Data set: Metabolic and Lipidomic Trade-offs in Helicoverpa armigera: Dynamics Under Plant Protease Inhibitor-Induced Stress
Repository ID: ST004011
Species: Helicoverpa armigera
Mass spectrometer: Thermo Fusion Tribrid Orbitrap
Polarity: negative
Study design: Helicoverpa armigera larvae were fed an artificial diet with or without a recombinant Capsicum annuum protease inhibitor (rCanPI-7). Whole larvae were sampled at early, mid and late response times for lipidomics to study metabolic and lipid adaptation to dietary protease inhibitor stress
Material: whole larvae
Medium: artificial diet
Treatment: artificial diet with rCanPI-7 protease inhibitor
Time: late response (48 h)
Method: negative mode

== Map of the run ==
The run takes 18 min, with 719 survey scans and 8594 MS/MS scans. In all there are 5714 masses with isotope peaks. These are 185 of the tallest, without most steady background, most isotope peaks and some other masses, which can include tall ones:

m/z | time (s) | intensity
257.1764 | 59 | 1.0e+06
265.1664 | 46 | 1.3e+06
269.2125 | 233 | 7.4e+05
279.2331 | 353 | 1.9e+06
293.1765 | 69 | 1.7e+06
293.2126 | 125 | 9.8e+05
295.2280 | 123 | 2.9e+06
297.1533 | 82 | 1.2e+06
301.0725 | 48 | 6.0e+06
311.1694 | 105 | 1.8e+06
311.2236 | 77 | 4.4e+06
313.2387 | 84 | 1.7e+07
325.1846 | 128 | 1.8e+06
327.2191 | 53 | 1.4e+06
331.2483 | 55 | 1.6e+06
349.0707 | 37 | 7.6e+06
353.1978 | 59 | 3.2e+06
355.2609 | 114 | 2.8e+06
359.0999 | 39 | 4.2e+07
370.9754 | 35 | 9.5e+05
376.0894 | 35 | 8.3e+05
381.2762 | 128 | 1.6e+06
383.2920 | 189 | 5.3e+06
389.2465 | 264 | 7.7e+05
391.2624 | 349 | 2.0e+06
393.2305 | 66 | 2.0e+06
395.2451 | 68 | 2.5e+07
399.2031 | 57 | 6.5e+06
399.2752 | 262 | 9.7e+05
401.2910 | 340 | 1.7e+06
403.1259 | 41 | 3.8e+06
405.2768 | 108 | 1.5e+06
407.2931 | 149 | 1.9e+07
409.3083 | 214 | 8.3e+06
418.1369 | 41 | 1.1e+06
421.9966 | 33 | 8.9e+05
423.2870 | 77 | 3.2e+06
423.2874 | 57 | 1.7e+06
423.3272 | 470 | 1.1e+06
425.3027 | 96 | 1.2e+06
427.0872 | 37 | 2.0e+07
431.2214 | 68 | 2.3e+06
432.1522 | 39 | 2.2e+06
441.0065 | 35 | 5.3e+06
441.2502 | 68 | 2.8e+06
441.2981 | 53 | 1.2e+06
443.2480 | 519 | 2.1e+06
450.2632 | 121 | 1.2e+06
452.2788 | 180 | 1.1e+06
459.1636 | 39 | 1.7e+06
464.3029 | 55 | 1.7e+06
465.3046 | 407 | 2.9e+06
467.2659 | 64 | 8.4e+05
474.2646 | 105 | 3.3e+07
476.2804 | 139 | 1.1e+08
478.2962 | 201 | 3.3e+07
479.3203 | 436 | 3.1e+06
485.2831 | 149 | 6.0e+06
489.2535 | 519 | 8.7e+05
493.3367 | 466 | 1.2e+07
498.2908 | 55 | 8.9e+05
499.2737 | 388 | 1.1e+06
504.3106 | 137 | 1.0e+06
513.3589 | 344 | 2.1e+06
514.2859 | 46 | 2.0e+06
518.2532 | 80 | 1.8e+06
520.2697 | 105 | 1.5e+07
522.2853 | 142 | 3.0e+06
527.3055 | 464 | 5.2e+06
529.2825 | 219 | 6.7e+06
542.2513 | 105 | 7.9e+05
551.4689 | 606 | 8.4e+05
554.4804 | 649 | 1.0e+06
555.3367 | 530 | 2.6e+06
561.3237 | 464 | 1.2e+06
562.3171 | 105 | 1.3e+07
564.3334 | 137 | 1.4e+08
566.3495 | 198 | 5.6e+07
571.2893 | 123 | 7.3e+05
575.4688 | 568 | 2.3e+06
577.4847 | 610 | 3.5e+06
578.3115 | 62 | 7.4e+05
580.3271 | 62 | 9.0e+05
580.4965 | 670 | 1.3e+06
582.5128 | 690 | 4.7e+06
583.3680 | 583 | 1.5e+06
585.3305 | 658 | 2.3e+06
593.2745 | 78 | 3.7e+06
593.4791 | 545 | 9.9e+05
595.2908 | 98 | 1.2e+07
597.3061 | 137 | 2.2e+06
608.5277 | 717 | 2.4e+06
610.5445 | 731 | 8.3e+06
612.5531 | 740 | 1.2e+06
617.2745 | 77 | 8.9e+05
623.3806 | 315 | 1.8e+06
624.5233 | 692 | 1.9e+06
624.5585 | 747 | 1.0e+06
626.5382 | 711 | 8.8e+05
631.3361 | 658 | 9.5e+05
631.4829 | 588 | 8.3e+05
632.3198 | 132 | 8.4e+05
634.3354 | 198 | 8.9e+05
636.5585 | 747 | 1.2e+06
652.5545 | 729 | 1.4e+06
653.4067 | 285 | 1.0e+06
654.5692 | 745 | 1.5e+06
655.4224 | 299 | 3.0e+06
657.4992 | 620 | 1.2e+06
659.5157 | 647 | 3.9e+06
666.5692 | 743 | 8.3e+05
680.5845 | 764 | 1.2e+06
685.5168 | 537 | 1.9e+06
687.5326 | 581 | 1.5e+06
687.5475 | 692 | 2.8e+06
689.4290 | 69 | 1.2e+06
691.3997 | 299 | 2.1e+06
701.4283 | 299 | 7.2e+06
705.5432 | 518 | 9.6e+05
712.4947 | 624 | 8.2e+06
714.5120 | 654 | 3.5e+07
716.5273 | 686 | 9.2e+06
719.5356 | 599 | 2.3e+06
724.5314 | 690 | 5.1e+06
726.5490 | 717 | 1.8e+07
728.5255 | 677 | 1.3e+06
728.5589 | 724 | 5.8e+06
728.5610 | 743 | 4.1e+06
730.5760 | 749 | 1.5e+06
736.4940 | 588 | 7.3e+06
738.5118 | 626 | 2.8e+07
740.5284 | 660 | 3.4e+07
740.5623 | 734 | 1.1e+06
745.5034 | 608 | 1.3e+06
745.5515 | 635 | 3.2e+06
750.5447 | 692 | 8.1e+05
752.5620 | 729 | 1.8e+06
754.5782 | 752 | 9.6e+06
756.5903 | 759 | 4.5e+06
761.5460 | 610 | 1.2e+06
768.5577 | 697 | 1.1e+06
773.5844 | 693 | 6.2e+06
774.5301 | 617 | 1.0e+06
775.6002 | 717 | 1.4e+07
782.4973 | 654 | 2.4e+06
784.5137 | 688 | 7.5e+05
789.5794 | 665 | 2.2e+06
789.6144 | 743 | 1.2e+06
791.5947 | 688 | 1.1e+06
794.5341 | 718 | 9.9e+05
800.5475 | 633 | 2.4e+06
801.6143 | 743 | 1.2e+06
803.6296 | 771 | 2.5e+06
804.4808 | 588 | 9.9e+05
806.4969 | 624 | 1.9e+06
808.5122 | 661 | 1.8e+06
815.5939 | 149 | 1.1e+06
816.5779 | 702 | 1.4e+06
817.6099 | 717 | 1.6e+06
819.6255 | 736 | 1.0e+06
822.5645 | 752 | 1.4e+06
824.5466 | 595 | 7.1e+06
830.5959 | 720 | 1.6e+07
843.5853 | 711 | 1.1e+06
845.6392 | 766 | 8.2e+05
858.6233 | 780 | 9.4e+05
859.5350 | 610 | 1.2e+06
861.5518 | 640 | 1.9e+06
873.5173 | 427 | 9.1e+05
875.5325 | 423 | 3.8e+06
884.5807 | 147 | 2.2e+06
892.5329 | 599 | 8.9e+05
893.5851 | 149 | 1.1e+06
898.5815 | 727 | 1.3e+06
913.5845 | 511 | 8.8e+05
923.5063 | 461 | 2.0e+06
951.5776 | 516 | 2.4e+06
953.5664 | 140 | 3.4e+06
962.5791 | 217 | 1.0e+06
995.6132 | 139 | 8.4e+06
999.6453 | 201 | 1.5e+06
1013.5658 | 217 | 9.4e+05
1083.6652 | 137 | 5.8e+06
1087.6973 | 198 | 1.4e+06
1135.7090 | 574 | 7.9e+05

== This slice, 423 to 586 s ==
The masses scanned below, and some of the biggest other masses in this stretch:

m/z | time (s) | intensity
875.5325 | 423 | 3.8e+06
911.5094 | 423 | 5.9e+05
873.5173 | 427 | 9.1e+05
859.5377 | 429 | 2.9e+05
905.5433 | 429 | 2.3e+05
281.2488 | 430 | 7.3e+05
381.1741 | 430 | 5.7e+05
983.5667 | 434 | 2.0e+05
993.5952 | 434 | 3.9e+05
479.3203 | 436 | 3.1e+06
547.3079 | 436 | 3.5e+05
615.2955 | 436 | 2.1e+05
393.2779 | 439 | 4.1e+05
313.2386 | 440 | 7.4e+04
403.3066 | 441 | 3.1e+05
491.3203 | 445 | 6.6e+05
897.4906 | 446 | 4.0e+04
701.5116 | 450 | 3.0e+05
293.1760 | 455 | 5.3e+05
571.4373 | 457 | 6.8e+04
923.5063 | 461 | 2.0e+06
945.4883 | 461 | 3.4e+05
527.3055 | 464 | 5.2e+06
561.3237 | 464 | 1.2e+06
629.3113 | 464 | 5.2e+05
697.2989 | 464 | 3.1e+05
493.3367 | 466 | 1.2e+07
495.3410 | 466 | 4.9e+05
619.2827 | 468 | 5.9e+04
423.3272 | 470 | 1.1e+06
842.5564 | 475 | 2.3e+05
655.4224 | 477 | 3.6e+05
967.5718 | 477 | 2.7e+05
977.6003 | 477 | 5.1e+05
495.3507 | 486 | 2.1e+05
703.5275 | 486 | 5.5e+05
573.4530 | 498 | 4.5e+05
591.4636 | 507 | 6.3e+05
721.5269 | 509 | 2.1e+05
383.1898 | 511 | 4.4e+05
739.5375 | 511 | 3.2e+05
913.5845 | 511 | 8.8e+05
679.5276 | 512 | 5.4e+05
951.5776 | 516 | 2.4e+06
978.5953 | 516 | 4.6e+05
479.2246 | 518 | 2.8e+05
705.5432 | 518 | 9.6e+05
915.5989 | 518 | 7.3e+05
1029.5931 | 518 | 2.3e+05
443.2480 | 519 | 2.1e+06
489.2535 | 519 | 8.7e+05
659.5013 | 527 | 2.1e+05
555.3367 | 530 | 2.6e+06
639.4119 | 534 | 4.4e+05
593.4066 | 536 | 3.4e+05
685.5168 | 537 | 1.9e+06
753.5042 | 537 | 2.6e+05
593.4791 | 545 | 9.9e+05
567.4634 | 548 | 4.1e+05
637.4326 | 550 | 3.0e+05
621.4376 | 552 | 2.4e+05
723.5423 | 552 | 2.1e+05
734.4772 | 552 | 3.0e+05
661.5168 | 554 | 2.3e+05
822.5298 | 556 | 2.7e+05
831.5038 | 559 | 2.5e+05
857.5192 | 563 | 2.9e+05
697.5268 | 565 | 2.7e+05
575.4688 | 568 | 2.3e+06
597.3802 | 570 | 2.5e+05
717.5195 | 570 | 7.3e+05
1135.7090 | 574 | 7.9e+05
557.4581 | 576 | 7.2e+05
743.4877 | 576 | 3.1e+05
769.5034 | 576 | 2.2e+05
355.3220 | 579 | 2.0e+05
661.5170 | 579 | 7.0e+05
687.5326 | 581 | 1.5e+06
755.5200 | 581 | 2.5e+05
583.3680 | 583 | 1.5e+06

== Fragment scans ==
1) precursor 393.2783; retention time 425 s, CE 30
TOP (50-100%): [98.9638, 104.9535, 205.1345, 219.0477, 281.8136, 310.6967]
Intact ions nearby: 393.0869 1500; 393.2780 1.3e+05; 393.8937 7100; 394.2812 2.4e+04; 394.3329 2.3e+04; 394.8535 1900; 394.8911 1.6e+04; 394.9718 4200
Ion formula probably C21H42ClO4-. Much of the strong signal is not assigned to this ion.

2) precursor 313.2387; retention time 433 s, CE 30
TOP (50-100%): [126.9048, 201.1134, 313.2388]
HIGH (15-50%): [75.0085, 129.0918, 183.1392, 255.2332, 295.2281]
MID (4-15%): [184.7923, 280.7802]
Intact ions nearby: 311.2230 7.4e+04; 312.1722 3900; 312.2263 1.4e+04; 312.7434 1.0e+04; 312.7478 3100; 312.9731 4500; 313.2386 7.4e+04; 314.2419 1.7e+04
Composition C18H33O4-; not identified further. Confidence 1.00.
Peak formulas, by exact mass:
  75.0085: C2H3O3-
  129.0918: C7H13O2-
  183.1392: C11H19O2-
  201.1134: C10H17O4-
  255.2332: C16H31O2-
  295.2281: C18H31O3-
  313.2388: precursor

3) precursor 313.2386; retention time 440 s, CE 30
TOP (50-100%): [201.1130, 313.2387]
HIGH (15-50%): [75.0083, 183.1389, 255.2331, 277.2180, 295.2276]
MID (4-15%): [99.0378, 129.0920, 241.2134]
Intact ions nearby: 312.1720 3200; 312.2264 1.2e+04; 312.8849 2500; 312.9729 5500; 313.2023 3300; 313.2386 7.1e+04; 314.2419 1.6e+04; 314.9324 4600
Composition C18H33O4-; not identified further. Confidence 1.00.
Peak formulas, by exact mass:
  75.0083: C2H3O3-
  129.0920: C7H13O2-
  183.1389: C11H19O2-
  201.1130: C10H17O4-
  255.2331: C16H31O2-
  277.2180: C18H29O2-
  295.2276: C18H31O3-
  313.2387: precursor

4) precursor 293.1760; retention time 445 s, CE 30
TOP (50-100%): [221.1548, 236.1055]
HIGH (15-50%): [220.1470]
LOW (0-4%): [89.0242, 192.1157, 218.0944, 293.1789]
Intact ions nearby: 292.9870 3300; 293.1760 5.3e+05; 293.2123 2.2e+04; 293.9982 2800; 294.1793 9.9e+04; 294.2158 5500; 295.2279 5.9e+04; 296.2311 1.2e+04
Level 4: C17H25O4-.
Peak formulas, by exact mass:
  220.1470: C14H20O2-•
  221.1548: C14H21O2-
  236.1055: C13H16O4-•
  293.1789: precursor

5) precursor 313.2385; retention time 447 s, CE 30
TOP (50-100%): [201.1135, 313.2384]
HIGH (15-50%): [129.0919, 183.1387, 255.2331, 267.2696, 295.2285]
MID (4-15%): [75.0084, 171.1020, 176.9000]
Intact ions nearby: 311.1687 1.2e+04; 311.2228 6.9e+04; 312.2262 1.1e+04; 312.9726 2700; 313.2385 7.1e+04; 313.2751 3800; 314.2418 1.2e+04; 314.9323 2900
Composition C18H33O4-; not identified further. Confidence 1.00. Likely class: Fatty Acyls. May be an in-source fragment.
Peak formulas, by exact mass:
  75.0084: C2H3O3-
  129.0919: C7H13O2-
  171.1020: C9H15O3-
  183.1387: C11H19O2-
  201.1135: C10H17O4-
  255.2331: C16H31O2-
  295.2285: C18H31O3-
  313.2384: precursor

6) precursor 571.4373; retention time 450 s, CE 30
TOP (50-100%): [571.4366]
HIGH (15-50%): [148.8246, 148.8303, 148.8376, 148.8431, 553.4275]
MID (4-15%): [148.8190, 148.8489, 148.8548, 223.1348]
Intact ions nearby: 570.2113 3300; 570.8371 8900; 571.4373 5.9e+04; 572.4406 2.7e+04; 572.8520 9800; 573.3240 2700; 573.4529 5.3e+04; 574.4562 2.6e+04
Ion formula probably C36H59O5-.

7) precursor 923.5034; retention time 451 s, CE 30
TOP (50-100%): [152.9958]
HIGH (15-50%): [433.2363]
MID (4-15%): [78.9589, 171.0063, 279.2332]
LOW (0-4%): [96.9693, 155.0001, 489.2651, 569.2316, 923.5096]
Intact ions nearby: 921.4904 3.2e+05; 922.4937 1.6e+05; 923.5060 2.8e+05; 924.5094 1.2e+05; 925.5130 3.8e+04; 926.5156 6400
Tentative: *OCC(O)COP(=O)(O)OCC(O)COP(=O)(O)OCC(O)CO* with * = 2 chains, 36:4 in total (C45H82O15P2, [M-H]-). Only the total of carbons and double bonds is known.
Peak formulas, by exact mass:
  78.9589: O3P-
  152.9958: C3H6O5P-
  171.0063: C3H8O6P-
  279.2332: C18H31O2-
  923.5096: precursor

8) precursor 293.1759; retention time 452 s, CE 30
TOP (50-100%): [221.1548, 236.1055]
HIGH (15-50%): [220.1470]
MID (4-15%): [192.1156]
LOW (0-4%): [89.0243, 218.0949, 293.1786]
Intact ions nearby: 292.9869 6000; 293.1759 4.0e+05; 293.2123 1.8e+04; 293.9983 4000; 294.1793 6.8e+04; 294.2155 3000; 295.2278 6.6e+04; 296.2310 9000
Precursor ion composition C17H25O4-; no structure assigned.
Peak formulas, by exact mass:
  220.1470: C14H20O2-•
  221.1548: C14H21O2-
  236.1055: C13H16O4-•
  293.1786: precursor

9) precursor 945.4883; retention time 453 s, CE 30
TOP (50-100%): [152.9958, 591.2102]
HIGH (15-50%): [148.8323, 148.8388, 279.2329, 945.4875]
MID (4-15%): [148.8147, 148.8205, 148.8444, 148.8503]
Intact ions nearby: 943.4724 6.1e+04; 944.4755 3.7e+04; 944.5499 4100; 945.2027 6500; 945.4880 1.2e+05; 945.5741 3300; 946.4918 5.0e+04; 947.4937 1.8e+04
Appears at about the same time as scan 7, and together they fit one molecule, C45H82O15P2, as [M-H]- there and [M+Na-2H]- here. [M+Na-2H]- of C45H82O15P2: DLCL 36:4, CCCCCC=CC=CCCCCCCCCC(=O)OCC(O)COP(=O)(O)OCC(O)COP(=O)(O)OCC(O)COC(=O)CCCCCCCCC=CC=CCCCCC, or an isomer much like it. Another ion of the same compound would help confirm this. Confidence 0.92.
Peak formulas, by exact mass:
  279.2329: C18H31O2-
  945.4875: precursor

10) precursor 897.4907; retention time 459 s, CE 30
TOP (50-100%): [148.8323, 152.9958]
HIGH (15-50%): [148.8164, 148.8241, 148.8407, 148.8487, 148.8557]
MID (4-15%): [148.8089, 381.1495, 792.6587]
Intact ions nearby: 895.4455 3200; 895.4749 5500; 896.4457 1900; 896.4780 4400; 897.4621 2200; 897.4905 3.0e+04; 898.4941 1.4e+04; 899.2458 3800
Ion formula probably C43H79O15P2-. Much of the strong signal is not assigned to this ion.

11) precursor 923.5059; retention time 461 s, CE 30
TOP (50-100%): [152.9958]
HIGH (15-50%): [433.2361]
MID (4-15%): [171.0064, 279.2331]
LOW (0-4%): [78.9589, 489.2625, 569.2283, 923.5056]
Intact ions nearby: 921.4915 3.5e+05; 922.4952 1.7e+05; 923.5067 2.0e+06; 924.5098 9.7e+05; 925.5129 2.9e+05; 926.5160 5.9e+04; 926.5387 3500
Comes out with scan 9, and the two masses fit one molecule, C45H82O15P2, as [M+Na-2H]- there and [M-H]- here. [M-H]- of C45H82O15P2: DLCL 36:4, CCCCCC=CC=CCCCCCCCCC(=O)OCC(O)COP(=O)(O)OCC(O)COP(=O)(O)OCC(O)COC(=O)CCCCCCCCC=CC=CCCCCC, or an isomer much like it. Confidence 0.99. Likely class: Glycerophospholipids.
Peak formulas, by exact mass:
  152.9958: C3H6O5P-
  171.0064: C3H8O6P-
  279.2331: C18H31O2-
  923.5056: precursor
Structure candidates for C45H82O15P2 [M-H]-, most likely first:
  DLCL 36:4, CCCCCC=CC=CCCCCCCCCC(=O)OCC(O)COP(=O)(O)OCC(O)COP(=O)(O)OCC(O)COC(=O)CCCCCCCCC=CC=CCCCCC, p=42%
  none of these, p=58%

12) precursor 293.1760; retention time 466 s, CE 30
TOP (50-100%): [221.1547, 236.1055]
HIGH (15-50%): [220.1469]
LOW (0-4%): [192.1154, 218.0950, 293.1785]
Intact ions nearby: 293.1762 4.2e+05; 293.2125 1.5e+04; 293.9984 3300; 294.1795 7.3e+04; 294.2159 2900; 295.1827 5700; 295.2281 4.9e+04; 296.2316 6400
Likely formula C17H26O4 ([M-H]-, ion C17H25O4-). Confidence 0.98.
Peak formulas, by exact mass:
  220.1469: C14H20O2-•
  221.1547: C14H21O2-
  236.1055: C13H16O4-•
  293.1785: precursor
Structure candidates for C17H26O4 [M-H]-, most likely first:
  CC(C)(C)C1=CC(O)(CCC(=O)O)C=C(C(C)(C)C)C1=O, p=36%
  CCOC(=O)C1=CC(O)(C(C)(C)C)C(=O)C(C(C)(C)C)=C1, p=4%
  (3,5-ditert-butyl-4-hydroxyphenyl) 3-hydroxypropanoate, CC(C)(C)c1cc(OC(=O)CCO)cc(C(C)(C)C)c1O, p=4%
  none of these, p=56%

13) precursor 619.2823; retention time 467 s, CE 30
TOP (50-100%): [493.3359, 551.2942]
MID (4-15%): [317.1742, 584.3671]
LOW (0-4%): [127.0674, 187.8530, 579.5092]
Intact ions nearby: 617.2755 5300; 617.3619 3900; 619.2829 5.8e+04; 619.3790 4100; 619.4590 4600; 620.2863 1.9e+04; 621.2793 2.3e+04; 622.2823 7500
Candidate ion formulas, none certain: C29H49O10P2- 0.46.

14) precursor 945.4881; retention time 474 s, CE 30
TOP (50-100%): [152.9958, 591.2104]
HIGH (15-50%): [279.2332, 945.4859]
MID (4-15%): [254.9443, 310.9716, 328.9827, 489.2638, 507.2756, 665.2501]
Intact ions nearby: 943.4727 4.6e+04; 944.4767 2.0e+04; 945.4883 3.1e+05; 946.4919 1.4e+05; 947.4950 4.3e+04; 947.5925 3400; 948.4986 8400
This mass peaks at the same time as that of scan 7, and the two masses fit one molecule, C45H82O15P2, as [M-H]- there and [M+Na-2H]- here. [M+Na-2H]- of C45H82O15P2: DLCL 36:4, CCCCCC=CC=CCCCCCCCCC(=O)OCC(O)COP(=O)(O)OCC(O)COP(=O)(O)OCC(O)COC(=O)CCCCCCCCC=CC=CCCCCC, or an isomer much like it. Another ion of the same compound would help confirm this. Confidence 0.92.
Peak formulas, by exact mass:
  254.9443: C3H6NaO8P2-
  279.2332: C18H31O2-
  945.4859: precursor

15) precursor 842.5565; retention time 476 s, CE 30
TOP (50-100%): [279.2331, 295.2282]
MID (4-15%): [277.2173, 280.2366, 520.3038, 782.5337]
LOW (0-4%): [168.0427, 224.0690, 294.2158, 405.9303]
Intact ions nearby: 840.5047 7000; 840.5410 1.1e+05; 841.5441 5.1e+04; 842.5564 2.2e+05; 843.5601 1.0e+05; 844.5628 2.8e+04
Lipid PC 36:4;O (C44H80NO9P, [M+HCOO]-); chains and positions are not fixed. Confidence 0.95.
Peak formulas, by exact mass:
  277.2173: C18H29O2-
  279.2331: C18H31O2-
  295.2282: C18H31O3-
  520.3038: C25H47NO8P-
  782.5337: C43H77NO9P-

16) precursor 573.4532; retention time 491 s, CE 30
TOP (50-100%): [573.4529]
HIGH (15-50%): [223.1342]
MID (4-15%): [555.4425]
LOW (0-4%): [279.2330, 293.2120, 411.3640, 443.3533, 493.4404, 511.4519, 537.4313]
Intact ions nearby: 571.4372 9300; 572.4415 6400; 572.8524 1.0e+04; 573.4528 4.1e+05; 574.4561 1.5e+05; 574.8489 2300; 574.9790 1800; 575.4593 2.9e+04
Likely formula C36H62O5 ([M-H]-, ion C36H61O5-). Confidence 0.98. Likely class: Fatty Acyls.
Peak formulas, by exact mass:
  223.1342: C13H19O3-
  279.2330: C18H31O2-
  293.2120: C18H29O3-
  411.3640: C29H47O-
  443.3533: C29H47O3-
  493.4404: C35H57O-
  511.4519: C35H59O2-
  537.4313: C36H57O3-
  555.4425: C36H59O4-
  573.4529: precursor

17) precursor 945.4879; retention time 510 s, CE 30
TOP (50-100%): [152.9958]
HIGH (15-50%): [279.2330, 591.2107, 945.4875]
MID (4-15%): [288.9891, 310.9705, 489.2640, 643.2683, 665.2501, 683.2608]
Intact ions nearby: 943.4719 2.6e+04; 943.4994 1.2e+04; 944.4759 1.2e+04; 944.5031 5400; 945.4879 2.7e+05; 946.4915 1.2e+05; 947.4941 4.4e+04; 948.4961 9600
This mass peaks at the same time as that of scan 7, and together they fit one molecule, C45H82O15P2, as [M-H]- there and [M+Na-2H]- here. [M+Na-2H]- of C45H82O15P2: DLCL 36:4, CCCCCC=CC=CCCCCCCCCC(=O)OCC(O)COP(=O)(O)OCC(O)COP(=O)(O)OCC(O)COC(=O)CCCCCCCCC=CC=CCCCCC, or an isomer much like it. Confidence 0.92. Likely class: Glycerophospholipids. Another ion of the same compound would help confirm this.
Peak formulas, by exact mass:
  279.2330: C18H31O2-
  310.9705: C6H10NaO9P2-
  945.4875: precursor

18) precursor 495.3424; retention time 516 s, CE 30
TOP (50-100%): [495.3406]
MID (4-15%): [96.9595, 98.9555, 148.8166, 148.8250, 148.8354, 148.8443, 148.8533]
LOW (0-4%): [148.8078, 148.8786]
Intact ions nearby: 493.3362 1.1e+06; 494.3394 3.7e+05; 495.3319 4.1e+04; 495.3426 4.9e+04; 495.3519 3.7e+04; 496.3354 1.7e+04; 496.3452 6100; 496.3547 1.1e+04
Ion formula probably C29H49O4S-. The selected precursor is its M+2 isotope peak. The spectrum may be mixed.

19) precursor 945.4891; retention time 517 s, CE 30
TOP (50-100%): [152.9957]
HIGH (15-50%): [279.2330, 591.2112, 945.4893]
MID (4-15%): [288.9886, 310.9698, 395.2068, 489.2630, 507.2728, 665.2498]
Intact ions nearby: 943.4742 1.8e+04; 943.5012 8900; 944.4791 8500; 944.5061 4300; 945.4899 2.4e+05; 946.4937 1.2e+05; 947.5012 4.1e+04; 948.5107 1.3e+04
This mass peaks at the same time as that of scan 7, and the two masses fit one molecule, C45H82O15P2, as [M-H]- there and [M+Na-2H]- here. [M+Na-2H]- of C45H82O15P2: DLCL 36:4, CCCCCC=CC=CCCCCCCCCC(=O)OCC(O)COP(=O)(O)OCC(O)COP(=O)(O)OCC(O)COC(=O)CCCCCCCCC=CC=CCCCCC, or an isomer much like it. Another ion of the same compound would help confirm this. Confidence 0.92.
Peak formulas, by exact mass:
  279.2330: C18H31O2-
  945.4893: precursor

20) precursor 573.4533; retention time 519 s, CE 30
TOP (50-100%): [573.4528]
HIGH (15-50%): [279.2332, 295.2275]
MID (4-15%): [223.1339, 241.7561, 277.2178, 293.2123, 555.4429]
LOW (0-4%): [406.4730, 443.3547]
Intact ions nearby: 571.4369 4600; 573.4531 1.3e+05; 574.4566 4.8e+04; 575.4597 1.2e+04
Likely formula C36H62O5 ([M-H]-, ion C36H61O5-). Confidence 0.94.
Peak formulas, by exact mass:
  223.1339: C13H19O3-
  277.2178: C18H29O2-
  279.2332: C18H31O2-
  293.2123: C18H29O3-
  295.2275: C18H31O3-
  443.3547: C29H47O3-
  555.4429: C36H59O4-
  573.4528: precursor

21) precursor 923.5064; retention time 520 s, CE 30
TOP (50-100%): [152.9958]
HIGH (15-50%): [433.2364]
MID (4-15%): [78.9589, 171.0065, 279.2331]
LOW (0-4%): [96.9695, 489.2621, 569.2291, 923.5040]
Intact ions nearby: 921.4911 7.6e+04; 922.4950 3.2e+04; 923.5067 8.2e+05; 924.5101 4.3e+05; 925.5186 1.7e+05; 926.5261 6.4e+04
This mass peaks at the same time as that of scan 9, and the two masses fit one molecule, C45H82O15P2, as [M+Na-2H]- there and [M-H]- here. That would make the ion C45H81O15P2-.
Peak formulas, by exact mass:
  78.9589: O3P-
  152.9958: C3H6O5P-
  171.0065: C3H8O6P-
  279.2331: C18H31O2-
  923.5040: precursor

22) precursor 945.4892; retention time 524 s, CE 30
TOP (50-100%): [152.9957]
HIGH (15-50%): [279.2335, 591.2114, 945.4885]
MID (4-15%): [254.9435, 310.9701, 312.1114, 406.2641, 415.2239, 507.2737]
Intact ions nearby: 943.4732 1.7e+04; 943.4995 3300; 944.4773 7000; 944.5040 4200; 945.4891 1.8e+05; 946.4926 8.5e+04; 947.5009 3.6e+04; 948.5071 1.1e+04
This mass peaks at the same time as that of scan 7, and the two masses fit one molecule, C45H82O15P2, as [M-H]- there and [M+Na-2H]- here. [M+Na-2H]- of C45H82O15P2: DLCL 36:4, CCCCCC=CC=CCCCCCCCCC(=O)OCC(O)COP(=O)(O)OCC(O)COP(=O)(O)OCC(O)COC(=O)CCCCCCCCC=CC=CCCCCC, or an isomer much like it. Another ion of the same compound would help confirm this. Confidence 0.91.
Peak formulas, by exact mass:
  254.9435: C3H6NaO8P2-
  279.2335: C18H31O2-
  945.4885: precursor

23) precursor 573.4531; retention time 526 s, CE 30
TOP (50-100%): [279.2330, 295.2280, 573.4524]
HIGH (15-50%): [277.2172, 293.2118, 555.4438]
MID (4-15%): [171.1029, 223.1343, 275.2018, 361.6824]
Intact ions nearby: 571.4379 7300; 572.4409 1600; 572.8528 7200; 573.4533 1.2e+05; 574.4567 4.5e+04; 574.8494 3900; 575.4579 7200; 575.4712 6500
Composition C36H61O5-; not identified further. Confidence 1.00.
Peak formulas, by exact mass:
  171.1029: C9H15O3-
  223.1343: C13H19O3-
  275.2018: C18H27O2-
  277.2172: C18H29O2-
  279.2330: C18H31O2-
  293.2118: C18H29O3-
  295.2280: C18H31O3-
  555.4438: C36H59O4-
  573.4524: precursor

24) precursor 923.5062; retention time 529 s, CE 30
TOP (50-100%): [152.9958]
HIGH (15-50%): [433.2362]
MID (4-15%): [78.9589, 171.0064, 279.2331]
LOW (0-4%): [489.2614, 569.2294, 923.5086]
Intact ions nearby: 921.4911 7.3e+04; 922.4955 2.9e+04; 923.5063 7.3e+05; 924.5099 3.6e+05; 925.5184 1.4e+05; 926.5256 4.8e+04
This mass peaks at the same time as that of scan 9, and the two masses fit one molecule, C45H82O15P2, as [M+Na-2H]- there and [M-H]- here. So this ion is probably C45H81O15P2-.
Peak formulas, by exact mass:
  78.9589: O3P-
  152.9958: C3H6O5P-
  171.0064: C3H8O6P-
  279.2331: C18H31O2-
  923.5086: precursor

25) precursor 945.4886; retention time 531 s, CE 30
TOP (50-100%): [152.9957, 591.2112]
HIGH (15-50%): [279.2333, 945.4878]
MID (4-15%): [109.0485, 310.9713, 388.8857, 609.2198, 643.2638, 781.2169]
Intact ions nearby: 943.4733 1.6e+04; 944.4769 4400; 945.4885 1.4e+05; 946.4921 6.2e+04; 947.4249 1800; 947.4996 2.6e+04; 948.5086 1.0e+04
This mass peaks at the same time as that of scan 7, and together they fit one molecule, C45H82O15P2, as [M-H]- there and [M+Na-2H]- here. [M+Na-2H]- of C45H82O15P2: DLCL 36:4, CCCCCC=CC=CCCCCCCCCC(=O)OCC(O)COP(=O)(O)OCC(O)COP(=O)(O)OCC(O)COC(=O)CCCCCCCCC=CC=CCCCCC, or an isomer much like it. Confidence 0.92. Likely class: Glycerophospholipids. Another ion of the same compound would help confirm this.
Peak formulas, by exact mass:
  279.2333: C18H31O2-
  945.4878: precursor

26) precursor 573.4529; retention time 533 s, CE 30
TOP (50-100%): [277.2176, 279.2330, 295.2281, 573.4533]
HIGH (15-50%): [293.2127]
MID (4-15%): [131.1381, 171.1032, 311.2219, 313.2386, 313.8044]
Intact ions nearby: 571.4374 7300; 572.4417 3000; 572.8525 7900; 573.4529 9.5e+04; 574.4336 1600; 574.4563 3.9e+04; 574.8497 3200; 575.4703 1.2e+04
Composition C36H61O5-; not identified further. Confidence 1.00. Likely class: Fatty Acyls.
Peak formulas, by exact mass:
  171.1032: C9H15O3-
  277.2176: C18H29O2-
  279.2330: C18H31O2-
  293.2127: C18H29O3-
  295.2281: C18H31O3-
  311.2219: C18H31O4-
  313.2386: C18H33O4-
  573.4533: precursor

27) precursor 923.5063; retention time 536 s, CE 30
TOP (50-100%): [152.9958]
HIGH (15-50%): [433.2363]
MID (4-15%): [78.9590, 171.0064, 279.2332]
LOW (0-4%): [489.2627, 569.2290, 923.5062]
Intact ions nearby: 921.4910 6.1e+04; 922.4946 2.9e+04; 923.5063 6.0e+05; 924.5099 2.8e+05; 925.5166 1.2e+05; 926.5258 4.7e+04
This mass peaks at the same time as that of scan 9, and the two masses fit one molecule, C45H82O15P2, as [M+Na-2H]- there and [M-H]- here. The ion is then C45H81O15P2-.
Peak formulas, by exact mass:
  78.9590: O3P-
  152.9958: C3H6O5P-
  171.0064: C3H8O6P-
  279.2332: C18H31O2-
  923.5062: precursor

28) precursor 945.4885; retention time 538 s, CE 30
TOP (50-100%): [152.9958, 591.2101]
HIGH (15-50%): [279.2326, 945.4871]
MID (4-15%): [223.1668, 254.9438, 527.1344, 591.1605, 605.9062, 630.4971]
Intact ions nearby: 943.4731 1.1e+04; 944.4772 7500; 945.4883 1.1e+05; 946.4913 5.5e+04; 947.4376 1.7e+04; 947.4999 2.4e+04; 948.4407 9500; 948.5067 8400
This mass peaks at the same time as that of scan 7, and together they fit one molecule, C45H82O15P2, as [M-H]- there and [M+Na-2H]- here. [M+Na-2H]- of C45H82O15P2: DLCL 36:4, CCCCCC=CC=CCCCCCCCCC(=O)OCC(O)COP(=O)(O)OCC(O)COP(=O)(O)OCC(O)COC(=O)CCCCCCCCC=CC=CCCCCC, or an isomer much like it. Confidence 0.92. Likely class: Glycerophospholipids. Another ion of the same compound would help confirm this.
Peak formulas, by exact mass:
  223.1668: C12H24NaO2-
  254.9438: C3H6NaO8P2-
  279.2326: C18H31O2-
  945.4871: precursor

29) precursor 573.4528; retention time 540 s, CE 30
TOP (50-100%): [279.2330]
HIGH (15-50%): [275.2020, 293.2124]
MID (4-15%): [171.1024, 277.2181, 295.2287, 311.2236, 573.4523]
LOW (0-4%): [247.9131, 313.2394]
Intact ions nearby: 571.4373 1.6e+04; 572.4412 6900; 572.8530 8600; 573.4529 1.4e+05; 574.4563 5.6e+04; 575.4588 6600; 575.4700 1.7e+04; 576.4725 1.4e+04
Composition C36H61O5-; not identified further. Confidence 1.00.
Peak formulas, by exact mass:
  171.1024: C9H15O3-
  275.2020: C18H27O2-
  277.2181: C18H29O2-
  279.2330: C18H31O2-
  293.2124: C18H29O3-
  295.2287: C18H31O3-
  311.2236: C18H31O4-
  573.4523: precursor

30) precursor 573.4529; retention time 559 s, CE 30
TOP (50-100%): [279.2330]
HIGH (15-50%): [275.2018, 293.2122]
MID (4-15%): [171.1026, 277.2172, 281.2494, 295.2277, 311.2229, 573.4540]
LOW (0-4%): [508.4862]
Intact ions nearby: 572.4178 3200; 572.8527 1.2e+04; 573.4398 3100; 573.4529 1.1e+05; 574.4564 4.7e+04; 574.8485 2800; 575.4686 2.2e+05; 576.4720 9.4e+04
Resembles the [M-H]- spectrum of *OC(C=CCCCCCC)CCCCCCC(=O)O with * = one 18:2 acyl chain (m/z 531.4419); the precursor differs by +C2H2O. 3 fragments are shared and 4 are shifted. Formula C36H62O5, [M-H]-. The scaffold is a hypothesis.
Peak formulas, by exact mass:
  275.2018: C18H27O2-
  277.2172: C18H29O2-
  279.2330: C18H31O2-
  293.2122: C18H29O3-
  295.2277: C18H31O3-
  311.2229: C18H31O4-
  573.4540: precursor

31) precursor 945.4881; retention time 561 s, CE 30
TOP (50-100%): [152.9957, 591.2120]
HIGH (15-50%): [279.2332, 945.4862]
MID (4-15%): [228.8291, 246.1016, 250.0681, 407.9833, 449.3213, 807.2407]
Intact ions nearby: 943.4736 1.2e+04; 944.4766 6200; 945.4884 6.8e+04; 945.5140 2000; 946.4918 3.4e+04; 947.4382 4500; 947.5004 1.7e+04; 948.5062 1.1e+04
This mass peaks at the same time as that of scan 7, and together they fit one molecule, C45H82O15P2, as [M-H]- there and [M+Na-2H]- here. The ion is then C45H80NaO15P2-.
Peak formulas, by exact mass:
  279.2332: C18H31O2-
  945.4862: precursor

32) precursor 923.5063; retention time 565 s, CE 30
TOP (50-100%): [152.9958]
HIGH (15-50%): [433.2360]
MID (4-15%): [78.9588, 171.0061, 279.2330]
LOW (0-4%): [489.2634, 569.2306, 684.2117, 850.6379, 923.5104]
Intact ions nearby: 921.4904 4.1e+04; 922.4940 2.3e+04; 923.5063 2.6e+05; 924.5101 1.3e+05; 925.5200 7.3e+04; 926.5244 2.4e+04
This mass peaks at the same time as that of scan 9, and together they fit one molecule, C45H82O15P2, as [M+Na-2H]- there and [M-H]- here. The ion is then C45H81O15P2-.
Peak formulas, by exact mass:
  78.9588: O3P-
  152.9958: C3H6O5P-
  171.0061: C3H8O6P-
  279.2330: C18H31O2-
  923.5104: precursor

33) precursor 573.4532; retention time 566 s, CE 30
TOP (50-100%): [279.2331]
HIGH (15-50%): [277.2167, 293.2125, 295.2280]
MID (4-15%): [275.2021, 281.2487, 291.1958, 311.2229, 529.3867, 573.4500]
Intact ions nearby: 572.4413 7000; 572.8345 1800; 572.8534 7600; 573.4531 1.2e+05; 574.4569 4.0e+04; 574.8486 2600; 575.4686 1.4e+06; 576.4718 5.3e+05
Composition C36H61O5-; not identified further. Confidence 1.00. Likely class: Fatty Acyls.
Peak formulas, by exact mass:
  275.2021: C18H27O2-
  277.2167: C18H29O2-
  279.2331: C18H31O2-
  281.2487: C18H33O2-
  291.1958: C18H27O3-
  293.2125: C18H29O3-
  295.2280: C18H31O3-
  311.2229: C18H31O4-
  529.3867: C33H53O5-
  573.4500: precursor

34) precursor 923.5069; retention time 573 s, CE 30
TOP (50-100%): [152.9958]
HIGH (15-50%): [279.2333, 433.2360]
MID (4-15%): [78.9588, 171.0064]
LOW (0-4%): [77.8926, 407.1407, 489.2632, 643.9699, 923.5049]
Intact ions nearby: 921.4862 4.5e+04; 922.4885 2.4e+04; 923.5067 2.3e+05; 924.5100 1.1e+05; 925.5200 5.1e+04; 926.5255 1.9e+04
This mass peaks at the same time as that of scan 9, and the two masses fit one molecule, C45H82O15P2, as [M+Na-2H]- there and [M-H]- here. That would make the ion C45H81O15P2-.
Peak formulas, by exact mass:
  78.9588: O3P-
  152.9958: C3H6O5P-
  171.0064: C3H8O6P-
  279.2333: C18H31O2-
  923.5049: precursor

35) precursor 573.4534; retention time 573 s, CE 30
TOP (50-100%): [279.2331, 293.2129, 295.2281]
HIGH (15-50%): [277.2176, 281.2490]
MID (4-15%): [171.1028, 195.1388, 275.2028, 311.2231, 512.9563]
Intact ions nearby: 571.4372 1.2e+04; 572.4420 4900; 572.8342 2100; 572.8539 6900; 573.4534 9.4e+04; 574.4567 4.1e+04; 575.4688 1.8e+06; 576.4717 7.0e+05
Composition C36H61O5-; not identified further. Confidence 1.00.
Peak formulas, by exact mass:
  171.1028: C9H15O3-
  195.1388: C12H19O2-
  275.2028: C18H27O2-
  277.2176: C18H29O2-
  279.2331: C18H31O2-
  281.2490: C18H33O2-
  293.2129: C18H29O3-
  295.2281: C18H31O3-
  311.2231: C18H31O4-

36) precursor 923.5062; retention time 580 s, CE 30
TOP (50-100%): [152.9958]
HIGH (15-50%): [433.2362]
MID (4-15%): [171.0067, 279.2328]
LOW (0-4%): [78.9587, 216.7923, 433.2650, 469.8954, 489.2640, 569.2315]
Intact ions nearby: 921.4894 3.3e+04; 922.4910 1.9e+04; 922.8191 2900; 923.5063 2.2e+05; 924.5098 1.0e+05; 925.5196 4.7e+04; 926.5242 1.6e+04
This mass peaks at the same time as that of scan 9, and the two masses fit one molecule, C45H82O15P2, as [M+Na-2H]- there and [M-H]- here. The ion is then C45H81O15P2-.
Peak formulas, by exact mass:
  78.9587: O3P-
  152.9958: C3H6O5P-
  171.0067: C3H8O6P-
  279.2328: C18H31O2-

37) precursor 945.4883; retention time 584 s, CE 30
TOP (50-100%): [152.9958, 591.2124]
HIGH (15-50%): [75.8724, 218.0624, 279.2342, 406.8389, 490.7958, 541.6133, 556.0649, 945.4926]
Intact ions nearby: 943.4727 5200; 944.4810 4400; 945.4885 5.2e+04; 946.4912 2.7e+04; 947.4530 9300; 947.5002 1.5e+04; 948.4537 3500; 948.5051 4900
This mass peaks at the same time as that of scan 7, and together they fit one molecule, C45H82O15P2, as [M-H]- there and [M+Na-2H]- here. The ion is then C45H80NaO15P2-.
Peak formulas, by exact mass:
  279.2342: C18H31O2-
  945.4926: precursor

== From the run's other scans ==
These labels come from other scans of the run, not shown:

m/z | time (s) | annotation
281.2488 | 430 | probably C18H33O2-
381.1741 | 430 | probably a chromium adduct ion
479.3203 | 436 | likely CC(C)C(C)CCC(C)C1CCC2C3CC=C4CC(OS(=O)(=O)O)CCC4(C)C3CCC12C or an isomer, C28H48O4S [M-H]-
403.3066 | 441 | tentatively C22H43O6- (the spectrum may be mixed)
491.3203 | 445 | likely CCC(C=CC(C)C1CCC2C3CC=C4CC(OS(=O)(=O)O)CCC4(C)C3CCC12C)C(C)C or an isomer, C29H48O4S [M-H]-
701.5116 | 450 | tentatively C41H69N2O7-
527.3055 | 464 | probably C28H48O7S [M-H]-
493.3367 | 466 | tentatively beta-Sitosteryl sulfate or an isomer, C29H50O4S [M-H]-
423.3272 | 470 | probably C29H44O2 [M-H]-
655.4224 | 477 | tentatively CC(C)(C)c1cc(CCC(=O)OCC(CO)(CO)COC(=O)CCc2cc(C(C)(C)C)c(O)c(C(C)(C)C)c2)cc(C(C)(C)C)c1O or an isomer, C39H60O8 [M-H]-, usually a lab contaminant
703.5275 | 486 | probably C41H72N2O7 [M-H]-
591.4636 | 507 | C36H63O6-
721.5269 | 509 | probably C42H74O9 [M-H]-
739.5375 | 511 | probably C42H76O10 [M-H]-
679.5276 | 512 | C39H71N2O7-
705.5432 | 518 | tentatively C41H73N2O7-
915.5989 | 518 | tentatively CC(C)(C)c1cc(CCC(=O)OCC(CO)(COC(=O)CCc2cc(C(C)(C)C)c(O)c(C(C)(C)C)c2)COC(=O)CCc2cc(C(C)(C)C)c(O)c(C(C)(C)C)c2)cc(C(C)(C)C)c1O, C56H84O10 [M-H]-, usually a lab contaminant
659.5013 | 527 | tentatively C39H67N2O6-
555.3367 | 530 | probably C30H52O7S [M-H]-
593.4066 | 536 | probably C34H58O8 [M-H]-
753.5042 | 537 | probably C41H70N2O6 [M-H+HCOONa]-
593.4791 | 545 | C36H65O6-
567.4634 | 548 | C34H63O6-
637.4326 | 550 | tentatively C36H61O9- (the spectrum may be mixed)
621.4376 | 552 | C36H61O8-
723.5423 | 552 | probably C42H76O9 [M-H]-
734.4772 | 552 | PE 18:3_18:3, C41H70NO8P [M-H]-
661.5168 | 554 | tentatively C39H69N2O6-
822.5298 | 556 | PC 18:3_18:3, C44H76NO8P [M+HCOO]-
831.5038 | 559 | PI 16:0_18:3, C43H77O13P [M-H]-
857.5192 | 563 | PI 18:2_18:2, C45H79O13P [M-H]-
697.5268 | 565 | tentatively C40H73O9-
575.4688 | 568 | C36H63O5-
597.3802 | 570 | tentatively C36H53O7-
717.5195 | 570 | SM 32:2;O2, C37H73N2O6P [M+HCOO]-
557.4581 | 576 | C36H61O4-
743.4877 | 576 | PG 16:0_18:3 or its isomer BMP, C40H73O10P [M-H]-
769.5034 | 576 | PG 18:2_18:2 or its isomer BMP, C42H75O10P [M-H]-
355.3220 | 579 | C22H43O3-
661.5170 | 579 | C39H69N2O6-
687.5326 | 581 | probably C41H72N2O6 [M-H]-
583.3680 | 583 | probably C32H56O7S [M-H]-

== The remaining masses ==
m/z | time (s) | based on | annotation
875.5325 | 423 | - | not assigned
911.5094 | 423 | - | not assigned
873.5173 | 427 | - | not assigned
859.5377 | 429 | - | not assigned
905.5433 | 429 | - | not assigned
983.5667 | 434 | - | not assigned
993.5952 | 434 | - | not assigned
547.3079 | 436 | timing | probably [M-H+HCOONa]- of the molecule that gives 479.3203 (C28H48O4S)
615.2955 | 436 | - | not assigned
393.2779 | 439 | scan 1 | tentatively C21H42ClO4- (the spectrum may be mixed)
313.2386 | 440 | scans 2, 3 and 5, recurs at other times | C18H33O4- (perhaps background, or a peak's tail)
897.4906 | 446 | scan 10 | tentatively C43H79O15P2- (the spectrum may be mixed)
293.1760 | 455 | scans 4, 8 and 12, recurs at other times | probably C17H26O4 [M-H]- (perhaps background, or a peak's tail)
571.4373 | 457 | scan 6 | tentatively C36H59O5-
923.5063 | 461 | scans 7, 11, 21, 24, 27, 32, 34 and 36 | DLCL 36:4 or an isomer, C45H82O15P2 [M-H]-
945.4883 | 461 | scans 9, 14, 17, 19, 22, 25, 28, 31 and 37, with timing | probably [M+Na-2H]- of the molecule that gives 923.5063 (DLCL 36:4 or an isomer)
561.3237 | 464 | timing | probably [M-H+HCOONa]- of the molecule that gives 493.3367 (tentatively beta-Sitosteryl sulfate or an isomer)
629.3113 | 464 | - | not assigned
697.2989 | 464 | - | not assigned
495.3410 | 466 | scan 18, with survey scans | probably an isotope peak of 493.3367
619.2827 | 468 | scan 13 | not assigned
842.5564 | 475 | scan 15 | PC 36:4;O, C44H80NO9P [M+HCOO]-
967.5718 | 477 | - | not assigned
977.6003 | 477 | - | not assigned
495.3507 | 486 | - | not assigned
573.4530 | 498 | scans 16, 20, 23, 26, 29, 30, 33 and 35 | probably C36H62O5 [M-H]-
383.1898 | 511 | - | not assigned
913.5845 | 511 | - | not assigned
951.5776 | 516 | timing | probably [M+Cl]- of the molecule that gives 915.5989 (C56H84O10), usually a lab contaminant
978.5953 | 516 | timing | probably [M+NO3]- of the molecule that gives 915.5989 (C56H84O10), usually a lab contaminant
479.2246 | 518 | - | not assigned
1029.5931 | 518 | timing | probably [M+CF3COO]- of the molecule that gives 915.5989 (C56H84O10), usually a lab contaminant
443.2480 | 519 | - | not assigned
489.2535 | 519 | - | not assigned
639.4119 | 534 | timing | probably [M+HCOO]- of the molecule that gives 593.4066 (C34H58O8)
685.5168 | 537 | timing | probably [M-H]- of the molecule that gives 753.5042 (C41H70N2O6)
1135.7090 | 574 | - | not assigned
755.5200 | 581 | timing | probably [M-H+HCOONa]- of the molecule that gives 687.5326 (C41H72N2O6)

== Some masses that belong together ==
- At 436 s, 2 masses probably come from one molecule, likely CC(C)C(C)CCC(C)C1CCC2C3CC=C4CC(OS(=O)(=O)O)CCC4(C)C3CCC12C or an isomer (C28H48O4S): 479.3203 [M-H]- and 547.3079 [M-H+HCOONa]-.
- At 461 s, 2 masses probably come from one molecule, DLCL 36:4 or an isomer (C45H82O15P2): 923.5063 [M-H]- and 945.4883 [M+Na-2H]-.
- At 466 s, 2 masses probably come from one molecule, tentatively beta-Sitosteryl sulfate or an isomer (C29H50O4S): 493.3367 [M-H]- and 561.3237 [M-H+HCOONa]-.
- At 518 s, 4 masses probably come from one molecule, tentatively CC(C)(C)c1cc(CCC(=O)OCC(CO)(COC(=O)CCc2cc(C(C)(C)C)c(O)c(C(C)(C)C)c2)COC(=O)CCc2cc(C(C)(C)C)c(O)c(C(C)(C)C)c2)cc(C(C)(C)C)c1O (C56H84O10), usually a lab contaminant: 915.5989 [M-H]-, 951.5776 [M+Cl]-, 978.5953 [M+NO3]- and 1029.5931 [M+CF3COO]-.
- At 536 s, 2 masses probably come from one molecule, C34H58O8: 593.4066 [M-H]- and 639.4119 [M+HCOO]-.
- At 537 s, 2 masses probably come from one molecule, C41H70N2O6: 753.5042 [M-H+HCOONa]- and 685.5168 [M-H]-.
- At 581 s, 2 masses probably come from one molecule, C41H72N2O6: 687.5326 [M-H]- and 755.5200 [M-H+HCOONa]-.